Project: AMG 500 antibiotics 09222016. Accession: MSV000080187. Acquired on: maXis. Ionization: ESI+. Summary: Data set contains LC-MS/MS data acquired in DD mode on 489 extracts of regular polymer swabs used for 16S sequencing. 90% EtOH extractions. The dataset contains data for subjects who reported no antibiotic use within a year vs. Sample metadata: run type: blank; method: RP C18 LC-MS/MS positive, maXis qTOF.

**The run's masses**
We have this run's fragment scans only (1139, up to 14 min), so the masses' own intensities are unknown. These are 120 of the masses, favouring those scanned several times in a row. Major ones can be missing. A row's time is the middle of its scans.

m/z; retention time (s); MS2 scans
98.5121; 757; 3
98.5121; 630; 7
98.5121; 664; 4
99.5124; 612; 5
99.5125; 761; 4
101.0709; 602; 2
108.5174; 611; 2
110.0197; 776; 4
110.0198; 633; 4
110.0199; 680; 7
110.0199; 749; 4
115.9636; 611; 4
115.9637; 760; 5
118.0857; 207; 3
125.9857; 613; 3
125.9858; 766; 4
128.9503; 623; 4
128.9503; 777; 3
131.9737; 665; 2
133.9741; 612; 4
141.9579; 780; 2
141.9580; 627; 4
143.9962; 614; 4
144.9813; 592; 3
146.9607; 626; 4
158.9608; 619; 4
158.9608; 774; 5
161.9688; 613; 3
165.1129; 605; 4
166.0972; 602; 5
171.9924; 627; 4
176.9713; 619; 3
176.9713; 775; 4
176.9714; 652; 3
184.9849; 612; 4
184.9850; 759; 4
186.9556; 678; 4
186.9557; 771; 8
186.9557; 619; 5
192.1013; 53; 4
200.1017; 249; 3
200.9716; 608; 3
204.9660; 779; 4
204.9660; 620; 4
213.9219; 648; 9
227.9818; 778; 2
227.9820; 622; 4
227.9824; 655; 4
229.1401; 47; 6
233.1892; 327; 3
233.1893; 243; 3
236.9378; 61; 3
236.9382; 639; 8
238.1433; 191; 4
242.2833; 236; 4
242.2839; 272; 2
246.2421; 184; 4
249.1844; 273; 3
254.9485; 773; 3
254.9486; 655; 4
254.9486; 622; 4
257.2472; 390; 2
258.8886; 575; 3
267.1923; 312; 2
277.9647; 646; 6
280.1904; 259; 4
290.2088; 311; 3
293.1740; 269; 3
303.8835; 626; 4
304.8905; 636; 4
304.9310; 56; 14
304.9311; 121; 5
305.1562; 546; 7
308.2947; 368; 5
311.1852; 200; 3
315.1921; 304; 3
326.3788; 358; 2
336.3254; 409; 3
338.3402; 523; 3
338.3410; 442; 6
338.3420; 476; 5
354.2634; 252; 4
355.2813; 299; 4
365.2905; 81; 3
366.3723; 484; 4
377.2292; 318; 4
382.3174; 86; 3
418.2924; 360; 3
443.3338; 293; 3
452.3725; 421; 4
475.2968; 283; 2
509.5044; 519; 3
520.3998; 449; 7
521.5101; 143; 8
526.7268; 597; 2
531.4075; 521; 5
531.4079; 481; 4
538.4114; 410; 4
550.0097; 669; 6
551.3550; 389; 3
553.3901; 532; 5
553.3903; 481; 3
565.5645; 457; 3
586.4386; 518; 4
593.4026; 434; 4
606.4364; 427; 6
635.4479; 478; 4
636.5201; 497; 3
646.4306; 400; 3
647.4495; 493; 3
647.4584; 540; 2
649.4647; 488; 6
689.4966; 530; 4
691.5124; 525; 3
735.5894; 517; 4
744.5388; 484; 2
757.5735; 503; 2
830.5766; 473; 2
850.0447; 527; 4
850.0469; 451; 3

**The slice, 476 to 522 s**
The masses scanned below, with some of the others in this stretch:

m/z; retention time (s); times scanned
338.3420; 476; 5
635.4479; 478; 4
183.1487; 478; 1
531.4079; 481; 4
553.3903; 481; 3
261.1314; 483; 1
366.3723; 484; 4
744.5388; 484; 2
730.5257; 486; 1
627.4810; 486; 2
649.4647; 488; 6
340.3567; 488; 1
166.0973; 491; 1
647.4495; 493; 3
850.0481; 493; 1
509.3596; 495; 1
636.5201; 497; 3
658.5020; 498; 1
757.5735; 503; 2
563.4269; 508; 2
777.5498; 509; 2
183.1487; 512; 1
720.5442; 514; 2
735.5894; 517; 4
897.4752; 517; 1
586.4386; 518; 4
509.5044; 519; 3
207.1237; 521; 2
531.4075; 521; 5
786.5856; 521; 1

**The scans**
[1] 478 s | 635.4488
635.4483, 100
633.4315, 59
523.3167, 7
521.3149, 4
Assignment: Tentative composition C35H64NaO8+. This ion alone may not settle the call.

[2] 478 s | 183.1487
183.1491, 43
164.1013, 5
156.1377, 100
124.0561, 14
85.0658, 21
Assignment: Ion C10H19N2O+, likely [M+H]+ of C10H18N2O; structure open. Estimated probability 0.94.
Assigned peaks: 85.0658: C5H9O+ (C5H10N2 lost) | 156.1377: C9H18NO+ (HCN lost) | 183.1491: C10H19N2O+ precursor

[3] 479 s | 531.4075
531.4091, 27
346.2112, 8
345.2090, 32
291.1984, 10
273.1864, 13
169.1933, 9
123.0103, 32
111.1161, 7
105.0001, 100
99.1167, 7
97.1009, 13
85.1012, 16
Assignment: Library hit: CCCCCCCCCCCCOC(=O)CCSCCC(=O)OCCCCCCC(O)CCCCC; C30H58O5S; [M+H]+. Chain, branch and double-bond positions are not determined. (Organic acids and derivatives > Carboxylic acids and derivatives).
Assigned peaks: 85.1012: C6H13+ | 97.1009: C7H13+ | 99.1167: C7H15+ | 105.0001: C3H5O2S+ | 111.1161: C8H15+ | 123.0103: C3H7O3S+ | 291.1984: C15H31O3S+ | 345.2090: C18H33O4S+ | 531.4091: C30H59O5S+ precursor

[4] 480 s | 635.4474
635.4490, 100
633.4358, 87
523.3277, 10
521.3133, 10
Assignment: Tentative composition C35H64NaO8+. This ion alone may not settle the call.

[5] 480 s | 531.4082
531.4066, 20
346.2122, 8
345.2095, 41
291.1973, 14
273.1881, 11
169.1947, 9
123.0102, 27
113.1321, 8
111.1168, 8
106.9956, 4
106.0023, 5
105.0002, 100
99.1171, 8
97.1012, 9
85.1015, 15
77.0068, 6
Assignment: C30H58O5S, [M+H]+, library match (level 2). SMILES CCCCCCCCCCCCOC(=O)CCSCCC(=O)OCCCCCCC(O)CCCCC Branching and double-bond position are not determined by this spectrum. (Organic acids and derivatives / Carboxylic acids and derivatives).
Assigned peaks: 85.1015: C6H13+ | 97.1012: C7H13+ | 99.1171: C7H15+ | 105.0002: C3H5O2S+ | 111.1168: C8H15+ | 113.1321: C8H17+ | 123.0102: C3H7O3S+ | 169.1947: C12H25+ | 273.1881: C15H29O2S+ | 291.1973: C15H31O3S+ | 345.2095: C18H33O4S+ | 531.4066: C30H59O5S+ precursor

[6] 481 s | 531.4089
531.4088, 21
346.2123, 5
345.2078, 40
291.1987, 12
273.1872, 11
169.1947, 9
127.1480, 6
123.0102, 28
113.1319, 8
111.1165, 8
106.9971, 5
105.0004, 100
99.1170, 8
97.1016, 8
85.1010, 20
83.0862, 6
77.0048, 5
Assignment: Level 2: C30H58O5S | [M+H]+ | C(CCCCCC(O)CCCCC)OC(=O)CCSCCC(=O)OCCCCCCCCCCCC Branching and double-bond position are not determined by this spectrum. Class: Carboxylic acids and derivatives.
Assigned peaks: 77.0048: C2H5OS+ | 83.0862: C6H11+ | 85.1010: C6H13+ | 97.1016: C7H13+ | 99.1170: C7H15+ | 105.0004: C3H5O2S+ | 111.1165: C8H15+ | 113.1319: C8H17+ | 123.0102: C3H7O3S+ | 127.1480: C9H19+ | 169.1947: C12H25+ | 273.1872: C15H29O2S+ | 291.1987: C15H31O3S+ | 345.2078: C18H33O4S+ | 531.4088: C30H59O5S+ precursor

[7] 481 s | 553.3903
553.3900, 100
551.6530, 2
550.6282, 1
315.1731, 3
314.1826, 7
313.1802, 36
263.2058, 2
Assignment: Comes out with scan 3, and the two masses fit one molecule, C30H58O5S, as [M+H]+ there and [M+Na]+ here. So this ion is probably C30H58NaO5S+.
Assigned peaks: 313.1802: C15H30NaO3S+ | 553.3900: C30H58NaO5S+ precursor
Ranked candidates for C30H58O5S [M+Na]+: Didodecyl 3,3'-sulphinylbispropionate, CCCCCCCCCCCCOC(=O)CC[S+]([O-])CCC(=O)OCCCCCCCCCCCC 35% | not listed 65%

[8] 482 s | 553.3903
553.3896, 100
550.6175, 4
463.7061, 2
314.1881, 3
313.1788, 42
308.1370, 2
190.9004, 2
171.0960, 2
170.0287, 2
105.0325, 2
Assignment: Comes out with scan 3, and the two masses fit one molecule, C30H58O5S, as [M+H]+ there and [M+Na]+ here. So this ion is probably C30H58NaO5S+.
Assigned peaks: 105.0325: C7H5O+ | 313.1788: C15H30NaO3S+ | 553.3896: C30H58NaO5S+ precursor
Ranked candidates for C30H58O5S [M+Na]+: Didodecyl 3,3'-sulphinylbispropionate, CCCCCCCCCCCCOC(=O)CC[S+]([O-])CCC(=O)OCCCCCCCCCCCC 24% | not listed 76%

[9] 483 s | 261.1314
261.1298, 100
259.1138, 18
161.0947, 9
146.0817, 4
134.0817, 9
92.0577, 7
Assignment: No confident formula. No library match.

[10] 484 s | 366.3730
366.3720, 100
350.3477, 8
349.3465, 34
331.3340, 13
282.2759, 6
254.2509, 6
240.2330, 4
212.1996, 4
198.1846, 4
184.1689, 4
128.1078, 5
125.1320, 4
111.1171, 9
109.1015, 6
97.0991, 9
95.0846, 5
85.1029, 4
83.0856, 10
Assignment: A weak lead: FA 24:1 amide, C24H47NO, [M+H]+. Estimated probability 0.52.
Assigned peaks: 83.0856: C6H11+ | 95.0846: C7H11+ | 109.1015: C8H13+ | 111.1171: C8H15+ | 125.1320: C9H17+ | 128.1078: C7H14NO+ | 184.1689: C11H22NO+ | 198.1846: C12H24NO+ | 212.1996: C13H26NO+ | 240.2330: C15H30NO+ | 331.3340: C24H43+ (H2O + NH3 lost) | 349.3465: C24H45O+ (NH3 lost) | 366.3720: C24H48NO+ precursor

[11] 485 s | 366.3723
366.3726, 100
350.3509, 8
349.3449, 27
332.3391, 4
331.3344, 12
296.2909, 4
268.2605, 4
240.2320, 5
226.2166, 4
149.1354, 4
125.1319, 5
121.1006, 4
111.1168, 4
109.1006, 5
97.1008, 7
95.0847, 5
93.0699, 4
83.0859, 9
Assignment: A weak lead: FA 24:1 amide, C24H47NO, [M+H]+. Estimated probability 0.53.
Assigned peaks: 83.0859: C6H11+ | 93.0699: C7H9+ | 95.0847: C7H11+ | 97.1008: C7H13+ | 109.1006: C8H13+ | 111.1168: C8H15+ | 121.1006: C9H13+ | 125.1319: C9H17+ | 226.2166: C14H28NO+ | 240.2320: C15H30NO+ | 331.3344: C24H43+ (H2O + NH3 lost) | 349.3449: C24H45O+ (NH3 lost) | 366.3726: C24H48NO+ precursor

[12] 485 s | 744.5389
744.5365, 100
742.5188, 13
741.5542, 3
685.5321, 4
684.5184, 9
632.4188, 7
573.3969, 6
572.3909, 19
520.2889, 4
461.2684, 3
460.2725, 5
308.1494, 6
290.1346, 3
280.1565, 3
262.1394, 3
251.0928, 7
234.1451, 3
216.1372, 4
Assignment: Neutral losses: C2H4O2 to 684.5184. No confident formula. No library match.

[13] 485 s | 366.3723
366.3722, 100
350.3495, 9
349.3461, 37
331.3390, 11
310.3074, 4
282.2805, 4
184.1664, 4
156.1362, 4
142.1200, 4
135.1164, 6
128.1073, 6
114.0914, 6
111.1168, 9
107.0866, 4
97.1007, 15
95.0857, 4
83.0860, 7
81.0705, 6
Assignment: Ion C24H48NO+, likely [M+H]+ of C24H47NO; structure open. Estimated probability 0.92. Class: Fatty Acyls.
Assigned peaks: 81.0705: C6H9+ | 83.0860: C6H11+ | 95.0857: C7H11+ | 97.1007: C7H13+ | 111.1168: C8H15+ | 114.0914: C6H12NO+ | 128.1073: C7H14NO+ | 135.1164: C10H15+ | 282.2805: C18H36NO+ (C6H12 lost) | 349.3461: C24H45O+ (NH3 lost) | 366.3722: C24H48NO+ precursor

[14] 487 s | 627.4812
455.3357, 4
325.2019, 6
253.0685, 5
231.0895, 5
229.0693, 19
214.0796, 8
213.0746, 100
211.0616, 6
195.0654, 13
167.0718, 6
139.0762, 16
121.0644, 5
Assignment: Tentative composition C36H67O8+. Estimated probability 0.53.
Assigned peaks: 121.0644: C8H9O+ | 139.0762: C8H11O2+ | 195.0654: C10H11O4+ | 213.0746: C10H13O5+ | 229.0693: C10H13O6+ | 325.2019: C18H29O5+ | 455.3357: C26H47O6+

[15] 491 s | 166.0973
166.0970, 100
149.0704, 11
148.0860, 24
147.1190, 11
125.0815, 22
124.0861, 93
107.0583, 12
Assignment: Ion C8H12N3O+, likely [M+H]+ of C8H11N3O; structure open. Estimated probability 0.94.
Assigned peaks: 124.0861: C6H10N3+ (C2H2O lost) | 148.0860: C8H10N3+ (H2O lost) | 149.0704: C8H9N2O+ (NH3 lost) | 166.0970: C8H12N3O+ precursor
Ranked candidates for C8H11N3O [M+H]+: N-(2,5-dimethylpyrimidin-4-yl)acetamide, CC(=O)Nc1nc(C)ncc1C (in silico) 8% | N-(2,6-dimethylpyrimidin-4-yl)acetamide, CC(=O)Nc1cc(C)nc(C)n1 (in silico) 6% | N-(4,6-dimethylpyrimidin-2-yl)acetamide, CC(=O)Nc1nc(C)cc(C)n1 6% | not listed 80%

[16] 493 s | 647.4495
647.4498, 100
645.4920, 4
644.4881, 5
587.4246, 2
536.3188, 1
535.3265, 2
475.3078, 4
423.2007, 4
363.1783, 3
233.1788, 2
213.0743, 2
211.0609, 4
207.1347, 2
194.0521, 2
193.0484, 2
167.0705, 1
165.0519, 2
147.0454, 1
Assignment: No confident formula. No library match.

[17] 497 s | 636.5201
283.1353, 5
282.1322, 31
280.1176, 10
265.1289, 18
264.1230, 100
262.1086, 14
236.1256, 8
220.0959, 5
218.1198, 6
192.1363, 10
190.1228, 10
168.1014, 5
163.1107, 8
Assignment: Candidate ion formulas, none certain: C38H70NO6+, score 0.74. Top candidate: [M+NH4]+ of C38H66O6. Under C38H70NO6+: fragments: 282.1322 C14H20NO5+, 280.1176 C14H18NO5+, 264.1230 C14H18NO4+, 262.1086 C14H16NO4+, 220.0959 C12H14NO3+, 190.1228 C12H16NO+, 168.1014 C9H14NO2+, 163.1107 C11H15O+. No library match.

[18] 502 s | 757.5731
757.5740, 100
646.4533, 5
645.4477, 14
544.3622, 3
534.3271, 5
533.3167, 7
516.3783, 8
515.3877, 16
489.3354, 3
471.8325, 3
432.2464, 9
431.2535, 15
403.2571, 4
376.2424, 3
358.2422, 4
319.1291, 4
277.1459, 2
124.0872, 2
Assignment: Tentative composition C43H78N2NaO7+. This ion alone may not settle the call. Estimated probability 0.73.
Assigned peaks: 277.1459: C19H19NO+• | 431.2535: C22H36N2NaO5+ | 432.2464: C23H37NaO6+• | 533.3167: C27H46N2NaO7+ | 534.3271: C27H47N2NaO7+• | 544.3622: C30H51NNaO6+ | 645.4477: C35H62N2NaO7+ | 757.5740: C43H78N2NaO7+ precursor

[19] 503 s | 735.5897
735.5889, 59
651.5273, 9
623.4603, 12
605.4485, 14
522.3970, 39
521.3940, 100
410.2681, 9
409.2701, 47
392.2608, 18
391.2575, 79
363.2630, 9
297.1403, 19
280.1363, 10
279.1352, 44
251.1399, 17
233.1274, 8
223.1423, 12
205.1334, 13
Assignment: Ion C43H79N2O7+, likely [M+H]+ of C43H78N2O7; structure open. Estimated probability 0.79.
Assigned peaks: 205.1334: C12H17N2O+ | 233.1274: C13H17N2O2+ | 251.1399: C13H19N2O3+ | 279.1352: C14H19N2O4+ | 363.2630: C21H35N2O3+ | 391.2575: C22H35N2O4+ | 409.2701: C22H37N2O5+ | 521.3940: C30H53N2O5+ | 605.4485: C35H61N2O6+ | 623.4603: C35H63N2O7+ | 651.5273: C38H71N2O6+ (C5H8O lost) | 735.5889: C43H79N2O7+ precursor

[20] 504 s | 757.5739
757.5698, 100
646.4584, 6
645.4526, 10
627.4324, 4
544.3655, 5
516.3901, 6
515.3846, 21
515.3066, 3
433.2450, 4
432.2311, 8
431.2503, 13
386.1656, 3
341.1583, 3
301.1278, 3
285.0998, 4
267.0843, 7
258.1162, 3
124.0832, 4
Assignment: Tentative composition C43H78N2NaO7+. This ion alone may not settle the call. Estimated probability 0.71.
Assigned peaks: 258.1162: C18H14N2+• | 267.0843: C11H16NaO6+ | 301.1278: C14H21O7+ | 431.2503: C22H36N2NaO5+ | 433.2450: C22H36NNaO6+• | 515.3066: C27H44N2NaO6+ | 627.4324: C35H60N2NaO6+ | 757.5698: C43H78N2NaO7+ precursor

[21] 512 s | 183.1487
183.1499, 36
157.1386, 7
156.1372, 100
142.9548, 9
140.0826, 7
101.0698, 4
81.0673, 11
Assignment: Tentative composition C10H19N2O+. Estimated probability 0.52.
Assigned peaks: 101.0698: C4H9N2O+ (C6H10 lost) | 156.1372: C9H18NO+ (HCN lost) | 183.1499: C10H19N2O+ precursor

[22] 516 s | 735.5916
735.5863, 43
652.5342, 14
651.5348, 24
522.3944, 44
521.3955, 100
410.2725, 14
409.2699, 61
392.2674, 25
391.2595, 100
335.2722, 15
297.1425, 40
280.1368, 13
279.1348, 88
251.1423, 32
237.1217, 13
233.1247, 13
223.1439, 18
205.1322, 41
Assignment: Ion C43H79N2O7+, likely [M+H]+ of C43H78N2O7; structure open. Estimated probability 0.77.
Assigned peaks: 205.1322: C12H17N2O+ | 223.1439: C12H19N2O2+ | 237.1217: C12H17N2O3+ | 251.1423: C18H19O+ | 279.1348: C14H19N2O4+ | 297.1425: C14H21N2O5+ | 335.2722: C25H35+ | 391.2595: C22H35N2O4+ | 392.2674: C22H36N2O4+• | 409.2699: C22H37N2O5+ | 521.3955: C30H53N2O5+ | 522.3944: C31H54O6+• | 652.5342: C38H72N2O6+• | 735.5863: C43H79N2O7+ precursor

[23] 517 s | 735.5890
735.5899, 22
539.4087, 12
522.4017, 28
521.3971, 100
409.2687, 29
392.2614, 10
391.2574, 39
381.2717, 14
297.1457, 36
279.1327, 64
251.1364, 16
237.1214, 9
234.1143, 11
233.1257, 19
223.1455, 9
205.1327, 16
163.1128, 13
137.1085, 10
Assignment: Ion C43H79N2O7+, likely [M+H]+ of C43H78N2O7; structure open. Estimated probability 0.76.
Assigned peaks: 205.1327: C12H17N2O+ | 234.1143: C16H14N2+• | 279.1327: C14H19N2O4+ | 297.1457: C14H21N2O5+ | 391.2574: C22H35N2O4+ | 409.2687: C22H37N2O5+ | 521.3971: C30H53N2O5+ | 539.4087: C30H55N2O6+ | 735.5899: C43H79N2O7+ precursor

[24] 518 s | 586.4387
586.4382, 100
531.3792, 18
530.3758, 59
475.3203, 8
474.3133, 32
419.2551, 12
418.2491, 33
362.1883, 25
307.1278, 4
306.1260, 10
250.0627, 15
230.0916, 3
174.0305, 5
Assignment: Ion C36H61NO3P+, likely [M+H]+ of C36H60NO3P; structure open. Estimated probability 0.81. Class: Benzene and substituted derivatives.
Assigned peaks: 174.0305: C6H9NO3P+ | 250.0627: C12H13NO3P+ | 362.1883: C20H29NO3P+ | 418.2491: C24H37NO3P+ | 474.3133: C28H45NO3P+ | 475.3203: C28H46NO3P+• | 530.3758: C32H53NO3P+ (C4H8 lost) | 586.4382: C36H61NO3P+ precursor
Ranked candidates for C36H60NO3P [M+H]+: CCCCN(CCCC)P(=O)(Oc1ccc(C(C)(C)C)cc1C(C)(C)C)Oc1ccc(C(C)(C)C)cc1C(C)(C)C (in silico) 11% | CC(C)(C)c1cc(C(C)(C)C)c(OP(N)(=O)Oc2c(C(C)(C)C)cc(C(C)(C)C)cc2C(C)(C)C)c(C(C)(C)C)c1 (in silico) 3% | not listed 86%

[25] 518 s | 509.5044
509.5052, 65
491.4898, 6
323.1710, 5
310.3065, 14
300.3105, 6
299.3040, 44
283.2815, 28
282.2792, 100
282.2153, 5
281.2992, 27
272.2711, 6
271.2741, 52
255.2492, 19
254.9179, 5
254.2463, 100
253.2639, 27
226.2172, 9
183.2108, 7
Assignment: Ion C32H65N2O2+, likely [M+H]+ of C32H64N2O2; structure open. Estimated probability 0.93. Class: Fatty Acyls.
Assigned peaks: 183.2108: C13H27+ | 226.2172: C14H28NO+ | 253.2639: C16H33N2+ | 254.2463: C16H32NO+ | 271.2741: C16H35N2O+ | 282.2792: C18H36NO+ | 299.3040: C18H39N2O+ | 509.5052: C32H65N2O2+ precursor
Ranked candidates for C32H64N2O2 [M+H]+: N-[2-(tetradecanoylamino)ethyl]hexadecanamide, CCCCCCCCCCCCCCCC(=O)NCCNC(=O)CCCCCCCCCCCCC 50% | not listed 50%

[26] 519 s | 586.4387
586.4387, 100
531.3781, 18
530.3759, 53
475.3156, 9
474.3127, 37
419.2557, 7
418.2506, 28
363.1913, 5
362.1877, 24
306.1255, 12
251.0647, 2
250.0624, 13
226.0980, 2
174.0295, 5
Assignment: Ion C36H61NO3P+, likely [M+H]+ of C36H60NO3P; structure open. Estimated probability 0.81. Class: Benzene and substituted derivatives.
Assigned peaks: 250.0624: C12H13NO3P+ | 362.1877: C20H29NO3P+ | 418.2506: C24H37NO3P+ | 474.3127: C28H45NO3P+ | 530.3759: C32H53NO3P+ (C4H8 lost) | 586.4387: C36H61NO3P+ precursor
Ranked candidates for C36H60NO3P [M+H]+: CCCCN(CCCC)P(=O)(Oc1ccc(C(C)(C)C)cc1C(C)(C)C)Oc1ccc(C(C)(C)C)cc1C(C)(C)C (in silico) 11% | CC(C)(C)c1cc(C(C)(C)C)c(OP(N)(=O)Oc2c(C(C)(C)C)cc(C(C)(C)C)cc2C(C)(C)C)c(C(C)(C)C)c1 (in silico) 3% | not listed 86%

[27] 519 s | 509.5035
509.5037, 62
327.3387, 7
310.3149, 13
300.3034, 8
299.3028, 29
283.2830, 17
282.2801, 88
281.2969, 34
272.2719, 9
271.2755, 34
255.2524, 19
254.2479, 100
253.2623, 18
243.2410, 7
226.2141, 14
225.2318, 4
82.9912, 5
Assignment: Ion C32H65N2O2+, likely [M+H]+ of C32H64N2O2; structure open. Estimated probability 0.94. Class: Fatty Acyls.
Assigned peaks: 225.2318: C14H29N2+ | 253.2623: C16H33N2+ | 254.2479: C16H32NO+ | 271.2755: C16H35N2O+ | 282.2801: C18H36NO+ | 327.3387: C20H43N2O+ | 509.5037: C32H65N2O2+ precursor
Ranked candidates for C32H64N2O2 [M+H]+: N-[2-(tetradecanoylamino)ethyl]hexadecanamide, CCCCCCCCCCCCCCCC(=O)NCCNC(=O)CCCCCCCCCCCCC 50% | not listed 50%

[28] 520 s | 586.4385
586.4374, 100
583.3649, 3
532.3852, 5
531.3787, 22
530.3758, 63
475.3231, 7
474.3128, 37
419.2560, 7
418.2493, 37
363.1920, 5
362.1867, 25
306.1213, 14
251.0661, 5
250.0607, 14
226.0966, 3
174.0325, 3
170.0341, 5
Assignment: Ion C36H61NO3P+, likely [M+H]+ of C36H60NO3P; structure open. Estimated probability 0.80. Class: Benzene and substituted derivatives.
Assigned peaks: 174.0325: C6H9NO3P+ | 362.1867: C20H29NO3P+ | 418.2493: C24H37NO3P+ | 419.2560: C24H38NO3P+• | 474.3128: C28H45NO3P+ | 475.3231: C28H46NO3P+• | 530.3758: C32H53NO3P+ (C4H8 lost) | 586.4374: C36H61NO3P+ precursor
Ranked candidates for C36H60NO3P [M+H]+: CCCCN(CCCC)P(=O)(Oc1ccc(C(C)(C)C)cc1C(C)(C)C)Oc1ccc(C(C)(C)C)cc1C(C)(C)C (in silico) 11% | CC(C)(C)c1cc(C(C)(C)C)c(OP(N)(=O)Oc2c(C(C)(C)C)cc(C(C)(C)C)cc2C(C)(C)C)c(C(C)(C)C)c1 (in silico) 3% | not listed 86%

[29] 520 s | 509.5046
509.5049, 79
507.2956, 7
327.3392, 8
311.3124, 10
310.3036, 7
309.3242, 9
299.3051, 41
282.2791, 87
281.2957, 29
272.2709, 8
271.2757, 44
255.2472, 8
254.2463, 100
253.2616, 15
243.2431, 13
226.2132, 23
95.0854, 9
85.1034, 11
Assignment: Likely N-[2-(tetradecanoylamino)ethyl]hexadecanamide, CCCCCCCCCCCCCCCC(=O)NCCNC(=O)CCCCCCCCCCCCC or a close isomer (C32H64N2O2, [M+H]+). Estimated probability 0.75. Class: Fatty Acyls.
Assigned peaks: 95.0854: C7H11+ | 243.2431: C14H31N2O+ | 254.2463: C16H32NO+ | 271.2757: C16H35N2O+ | 281.2957: C18H37N2+ | 282.2791: C18H36NO+ | 299.3051: C18H39N2O+ | 309.3242: C20H41N2+ | 509.5049: C32H65N2O2+ precursor

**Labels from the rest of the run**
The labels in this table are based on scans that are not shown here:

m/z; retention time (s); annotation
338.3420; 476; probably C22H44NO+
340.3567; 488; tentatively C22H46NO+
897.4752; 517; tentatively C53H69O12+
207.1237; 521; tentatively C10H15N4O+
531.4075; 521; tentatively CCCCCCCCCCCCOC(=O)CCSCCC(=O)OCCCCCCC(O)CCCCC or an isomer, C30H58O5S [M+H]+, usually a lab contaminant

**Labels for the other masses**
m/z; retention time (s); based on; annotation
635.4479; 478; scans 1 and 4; tentatively C35H64NaO8+
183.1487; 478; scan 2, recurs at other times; probably C10H18N2O [M+H]+ (perhaps background, or a peak's tail)
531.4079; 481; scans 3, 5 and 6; putatively CCCCCCCCCCCCOC(=O)CCSCCC(=O)OCCCCCCC(O)CCCCC or an isomer, C30H58O5S [M+H]+, usually a lab contaminant
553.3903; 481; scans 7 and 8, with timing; probably [M+Na]+ of the molecule that gives 531.4079 (putatively CCCCCCCCCCCCOC(=O)CCSCCC(=O)OCCCCCCC(O)CCCCC or an isomer), usually a lab contaminant
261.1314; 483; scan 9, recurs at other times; unknown (perhaps background, or a peak's tail)
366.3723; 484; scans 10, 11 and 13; tentatively FA 24:1 amide, C24H47NO [M+H]+, usually a lab contaminant
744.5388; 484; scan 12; unknown
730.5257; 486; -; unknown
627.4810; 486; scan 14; tentatively C36H67O8+
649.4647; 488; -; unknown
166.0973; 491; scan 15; probably C8H11N3O [M+H]+
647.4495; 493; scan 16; unknown
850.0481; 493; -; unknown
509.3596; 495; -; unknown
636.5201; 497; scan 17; unknown
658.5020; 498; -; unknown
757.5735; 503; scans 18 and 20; tentatively C43H78N2NaO7+
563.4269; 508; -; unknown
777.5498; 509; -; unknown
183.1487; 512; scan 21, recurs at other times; tentatively C10H19N2O+ (perhaps background, or a peak's tail)
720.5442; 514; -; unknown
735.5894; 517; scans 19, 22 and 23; probably C43H78N2O7 [M+H]+
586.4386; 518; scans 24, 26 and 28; probably C36H60NO3P [M+H]+
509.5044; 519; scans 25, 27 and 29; likely N-[2-(tetradecanoylamino)ethyl]hexadecanamide or an isomer, C32H64N2O2 [M+H]+, usually a lab contaminant
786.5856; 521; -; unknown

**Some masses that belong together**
- At 481 s, 2 masses probably come from one molecule, putatively CCCCCCCCCCCCOC(=O)CCSCCC(=O)OCCCCCCC(O)CCCCC or an isomer (C30H58O5S), usually a lab contaminant: 531.4079 [M+H]+ and 553.3903 [M+Na]+.